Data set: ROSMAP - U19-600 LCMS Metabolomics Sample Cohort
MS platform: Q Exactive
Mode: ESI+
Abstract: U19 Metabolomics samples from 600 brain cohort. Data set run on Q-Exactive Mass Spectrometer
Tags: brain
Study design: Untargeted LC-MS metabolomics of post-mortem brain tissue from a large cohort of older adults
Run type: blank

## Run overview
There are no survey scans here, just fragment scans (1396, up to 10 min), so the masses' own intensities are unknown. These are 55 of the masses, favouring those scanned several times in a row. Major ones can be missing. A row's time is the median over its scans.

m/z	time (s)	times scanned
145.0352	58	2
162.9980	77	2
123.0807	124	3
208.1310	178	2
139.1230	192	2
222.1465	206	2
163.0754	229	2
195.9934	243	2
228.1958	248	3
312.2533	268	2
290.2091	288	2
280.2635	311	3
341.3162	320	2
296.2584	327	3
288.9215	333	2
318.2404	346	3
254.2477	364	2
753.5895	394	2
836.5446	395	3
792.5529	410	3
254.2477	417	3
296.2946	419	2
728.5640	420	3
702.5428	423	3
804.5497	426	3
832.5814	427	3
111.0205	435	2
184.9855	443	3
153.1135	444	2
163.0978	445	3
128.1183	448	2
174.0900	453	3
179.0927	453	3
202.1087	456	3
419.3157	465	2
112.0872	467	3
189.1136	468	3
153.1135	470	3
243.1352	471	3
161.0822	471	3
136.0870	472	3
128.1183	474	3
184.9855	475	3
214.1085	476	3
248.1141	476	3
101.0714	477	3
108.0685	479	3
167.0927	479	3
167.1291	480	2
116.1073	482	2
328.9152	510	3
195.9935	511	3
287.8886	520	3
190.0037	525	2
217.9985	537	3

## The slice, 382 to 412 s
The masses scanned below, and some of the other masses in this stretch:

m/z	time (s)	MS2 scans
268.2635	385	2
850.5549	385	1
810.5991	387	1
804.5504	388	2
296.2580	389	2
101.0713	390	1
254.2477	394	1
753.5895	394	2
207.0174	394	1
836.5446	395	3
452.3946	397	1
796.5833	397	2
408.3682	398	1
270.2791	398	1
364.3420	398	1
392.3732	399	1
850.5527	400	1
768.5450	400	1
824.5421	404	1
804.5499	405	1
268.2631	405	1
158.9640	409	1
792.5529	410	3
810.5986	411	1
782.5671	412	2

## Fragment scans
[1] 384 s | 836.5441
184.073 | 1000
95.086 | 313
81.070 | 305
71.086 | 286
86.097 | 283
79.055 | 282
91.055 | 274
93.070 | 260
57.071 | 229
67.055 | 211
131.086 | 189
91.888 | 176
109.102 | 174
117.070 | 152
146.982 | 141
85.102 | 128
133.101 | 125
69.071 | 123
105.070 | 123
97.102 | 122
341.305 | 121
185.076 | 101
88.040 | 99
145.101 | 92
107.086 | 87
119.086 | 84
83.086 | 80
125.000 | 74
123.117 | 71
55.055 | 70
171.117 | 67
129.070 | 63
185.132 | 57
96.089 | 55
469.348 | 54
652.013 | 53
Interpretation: Best ion formula, uncertain: C46H79NO10P+. Confidence 0.69.
Peaks: 341.305 C21H41O3+ | 184.073 C5H15NO4P+ | 171.117 C13H15+ | 145.101 C11H13+ | 133.101 C10H13+ | 131.086 C10H11+ | 129.070 C10H9+ | 125.000 C2H6O4P+ | 123.117 C9H15+ | 119.086 C9H11+ | 117.070 C9H9+ | 109.102 C8H13+ | 107.086 C8H11+ | 105.070 C8H9+ | 97.102 C7H13+ | 95.086 C7H11+ | 93.070 C7H9+ | 91.055 C7H7+ | 88.040 C3H6NO2+ | 86.097 C5H12N+ | 85.102 C6H13+ | 83.086 C6H11+ | 81.070 C6H9+ | 79.055 C6H7+ | 71.086 C5H11+ | 69.071 C5H9+ | 67.055 C5H7+ | 57.071 C4H9+ | 55.055 C4H7+

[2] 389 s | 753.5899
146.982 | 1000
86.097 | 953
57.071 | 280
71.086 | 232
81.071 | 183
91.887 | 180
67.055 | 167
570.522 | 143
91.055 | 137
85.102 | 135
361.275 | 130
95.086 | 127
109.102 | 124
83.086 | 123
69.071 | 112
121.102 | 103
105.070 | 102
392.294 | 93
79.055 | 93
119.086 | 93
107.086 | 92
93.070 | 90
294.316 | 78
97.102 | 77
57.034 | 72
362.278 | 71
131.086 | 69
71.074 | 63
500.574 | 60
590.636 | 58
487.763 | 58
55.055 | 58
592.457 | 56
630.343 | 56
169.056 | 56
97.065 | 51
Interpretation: Likely the lipid SM 36:1;O2 (C41H83N2O6P, [M+Na]+). A better scan would help confirm this. Confidence 0.75.
Peaks: 570.522 C36H69NNaO2+ loss of C5H14NO4P | 294.316 C20H40N+ | 146.982 C2H5NaO4P+ | 131.086 C10H11+ | 121.102 C9H13+ | 119.086 C9H11+ | 109.102 C8H13+ | 107.086 C8H11+ | 105.070 C8H9+ | 97.102 C7H13+ | 97.065 C6H9O+ | 95.086 C7H11+ | 93.070 C7H9+ | 91.055 C7H7+ | 86.097 C5H12N+ | 85.102 C6H13+ | 83.086 C6H11+ | 81.071 C6H9+ | 79.055 C6H7+ | 71.086 C5H11+ | 69.071 C5H9+ | 67.055 C5H7+ | 57.071 C4H9+ | 57.034 C3H5O+ | 55.055 C4H7+

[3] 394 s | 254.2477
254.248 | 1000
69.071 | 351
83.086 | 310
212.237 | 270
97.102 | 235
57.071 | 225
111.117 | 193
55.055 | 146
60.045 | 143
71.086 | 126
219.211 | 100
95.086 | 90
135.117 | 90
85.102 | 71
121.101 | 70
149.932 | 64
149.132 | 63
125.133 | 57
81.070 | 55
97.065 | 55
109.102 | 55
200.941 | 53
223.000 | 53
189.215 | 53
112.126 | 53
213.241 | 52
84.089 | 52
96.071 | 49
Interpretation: Ion C16H32NO+, likely [M+H]+ of C16H31NO; structure open. Confidence 0.79.
Peaks: 254.248 C16H32NO+ (precursor) | 219.211 C16H27+ loss of H2O + NH3 | 212.237 C14H30N+ loss of C2H2O | 135.117 C10H15+ | 125.133 C9H17+ loss of C7H15NO | 121.101 C9H13+ | 111.117 C8H15+ loss of C8H17NO | 109.102 C8H13+ loss of C8H19NO | 97.102 C7H13+ loss of C9H19NO | 97.065 C6H9O+ loss of C10H23N | 95.086 C7H11+ loss of C9H21NO | 85.102 C6H13+ loss of C10H19NO | 83.086 C6H11+ loss of C10H21NO | 81.070 C6H9+ loss of C10H23NO | 71.086 C5H11+ loss of C11H21NO | 69.071 C5H9+ loss of C11H23NO | 60.045 C2H6NO+ loss of C14H26 | 57.071 C4H9+ loss of C12H23NO | 55.055 C4H7+ loss of C12H25NO

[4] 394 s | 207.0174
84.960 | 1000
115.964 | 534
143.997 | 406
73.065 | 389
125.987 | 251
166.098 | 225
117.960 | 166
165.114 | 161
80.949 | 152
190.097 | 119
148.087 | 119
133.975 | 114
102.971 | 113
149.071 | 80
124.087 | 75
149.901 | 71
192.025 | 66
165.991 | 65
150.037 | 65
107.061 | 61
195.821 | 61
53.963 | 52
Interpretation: Likely inorganic or metal-containing ion. Confidence 0.80.

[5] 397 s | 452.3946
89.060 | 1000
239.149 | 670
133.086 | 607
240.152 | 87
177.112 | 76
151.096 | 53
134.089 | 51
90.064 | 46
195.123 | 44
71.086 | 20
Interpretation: [M+NH4]+ of C24H50O6; probably CCCCCCCCCCCCCCOCCOCCOCCOCCOCCO or a near isomer. Confidence 0.75.
Peaks: 239.149 C10H23O6+ | 195.123 C8H19O5+ | 151.096 C6H15O4+

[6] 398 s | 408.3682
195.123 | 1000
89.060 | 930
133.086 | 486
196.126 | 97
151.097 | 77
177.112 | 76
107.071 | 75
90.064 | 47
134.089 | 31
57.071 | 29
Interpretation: [M+NH4]+ of C22H46O5; a weak lead is 2-[2-[2-(2-tetradecoxyethoxy)ethoxy]ethoxy]ethanol, CCCCCCCCCCCCCCOCCOCCOCCOCCO or something close to it. Confidence 0.64.
Peaks: 195.123 C8H19O5+ | 151.097 C6H15O4+ | 107.071 C4H11O3+

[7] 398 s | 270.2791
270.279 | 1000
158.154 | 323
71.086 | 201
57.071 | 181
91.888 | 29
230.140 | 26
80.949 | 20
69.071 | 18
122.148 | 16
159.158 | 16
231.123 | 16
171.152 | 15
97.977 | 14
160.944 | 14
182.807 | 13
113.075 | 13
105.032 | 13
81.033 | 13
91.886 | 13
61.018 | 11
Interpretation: Ion C17H36NO+, likely [M+H]+ of C17H35NO; structure open. A better scan would help confirm this. Confidence 0.82.
Peaks: 270.279 C17H36NO+ (precursor) | 158.154 C9H20NO+ loss of C8H16 | 71.086 C5H11+ loss of C12H25NO | 69.071 C5H9+ | 57.071 C4H9+

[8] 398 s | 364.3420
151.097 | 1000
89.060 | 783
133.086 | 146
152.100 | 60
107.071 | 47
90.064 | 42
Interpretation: [M+NH4]+ of C20H42O4; a weak lead is 2-[2-(2-tetradecoxyethoxy)ethoxy]ethanol, CCCCCCCCCCCCCCOCCOCCOCCO or something close to it. Confidence 0.59.
Peaks: 151.097 C6H15O4+ | 107.071 C4H11O3+

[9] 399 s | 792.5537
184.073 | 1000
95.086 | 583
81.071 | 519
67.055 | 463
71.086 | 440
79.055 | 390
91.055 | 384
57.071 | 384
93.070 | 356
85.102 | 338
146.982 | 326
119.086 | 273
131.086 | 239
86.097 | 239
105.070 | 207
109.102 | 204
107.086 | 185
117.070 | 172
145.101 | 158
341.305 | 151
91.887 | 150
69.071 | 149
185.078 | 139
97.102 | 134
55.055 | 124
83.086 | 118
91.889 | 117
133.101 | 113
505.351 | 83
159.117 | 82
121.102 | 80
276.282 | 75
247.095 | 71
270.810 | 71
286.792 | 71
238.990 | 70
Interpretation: Best ion formula, uncertain: C45H79NO8P+. Confidence 0.51.
Peaks: 341.305 C21H41O3+ | 247.095 C7H20O7P+ | 184.073 C5H15NO4P+ | 159.117 C12H15+ | 145.101 C11H13+ | 133.101 C10H13+ | 131.086 C10H11+ | 121.102 C9H13+ | 119.086 C9H11+ | 117.070 C9H9+ | 109.102 C8H13+ | 107.086 C8H11+ | 105.070 C8H9+ | 97.102 C7H13+ | 95.086 C7H11+ | 93.070 C7H9+ | 91.055 C7H7+ | 86.097 C5H12N+ | 85.102 C6H13+ | 83.086 C6H11+ | 81.071 C6H9+ | 79.055 C6H7+ | 71.086 C5H11+ | 69.071 C5H9+ | 67.055 C5H7+ | 57.071 C4H9+ | 55.055 C4H7+

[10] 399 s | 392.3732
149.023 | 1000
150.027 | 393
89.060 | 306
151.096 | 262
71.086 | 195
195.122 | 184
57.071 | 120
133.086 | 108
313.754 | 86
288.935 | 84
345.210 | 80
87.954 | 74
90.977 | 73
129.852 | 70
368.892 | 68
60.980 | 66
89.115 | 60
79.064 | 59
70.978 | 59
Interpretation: Best ion formula, uncertain: C22H50NO4+.

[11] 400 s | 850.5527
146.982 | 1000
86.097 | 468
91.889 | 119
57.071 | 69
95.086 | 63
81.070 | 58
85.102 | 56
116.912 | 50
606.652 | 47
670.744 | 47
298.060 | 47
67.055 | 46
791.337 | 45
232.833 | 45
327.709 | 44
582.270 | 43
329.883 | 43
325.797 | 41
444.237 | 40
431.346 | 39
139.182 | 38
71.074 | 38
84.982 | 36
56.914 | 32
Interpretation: Low-mass fragments fit 95.086 C7H11+, 86.097 C5H12N+, 85.102 C6H13+, 81.070 C6H9+. Often a marker: 86.097 (leucine or isoleucine immonium); isomers are possible.

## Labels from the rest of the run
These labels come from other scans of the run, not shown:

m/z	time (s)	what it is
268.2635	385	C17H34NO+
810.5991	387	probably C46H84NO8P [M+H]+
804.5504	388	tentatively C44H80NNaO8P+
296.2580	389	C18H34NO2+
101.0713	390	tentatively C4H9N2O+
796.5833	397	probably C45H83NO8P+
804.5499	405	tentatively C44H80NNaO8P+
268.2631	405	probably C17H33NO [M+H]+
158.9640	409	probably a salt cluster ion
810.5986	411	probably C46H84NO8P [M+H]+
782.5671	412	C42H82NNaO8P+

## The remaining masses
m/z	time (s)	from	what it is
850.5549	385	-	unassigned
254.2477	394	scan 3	probably C16H31NO [M+H]+
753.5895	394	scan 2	likely SM 36:1;O2, C41H83N2O6P [M+Na]+
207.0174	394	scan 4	probably an inorganic or metal-containing ion
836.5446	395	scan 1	tentatively C46H79NO10P+
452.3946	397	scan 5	likely CCCCCCCCCCCCCCOCCOCCOCCOCCOCCO or an isomer, C24H50O6 [M+NH4]+, usually a lab contaminant
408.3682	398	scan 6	tentatively 2-[2-[2-(2-tetradecoxyethoxy)ethoxy]ethoxy]ethanol or an isomer, C22H46O5 [M+NH4]+, usually a lab contaminant
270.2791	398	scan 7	probably C17H35NO [M+H]+
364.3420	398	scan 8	tentatively 2-[2-(2-tetradecoxyethoxy)ethoxy]ethanol or an isomer, C20H42O4 [M+NH4]+, usually a lab contaminant
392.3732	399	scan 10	tentatively C22H50NO4+
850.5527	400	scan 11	unassigned
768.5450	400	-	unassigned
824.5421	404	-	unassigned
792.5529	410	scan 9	tentatively C45H79NO8P+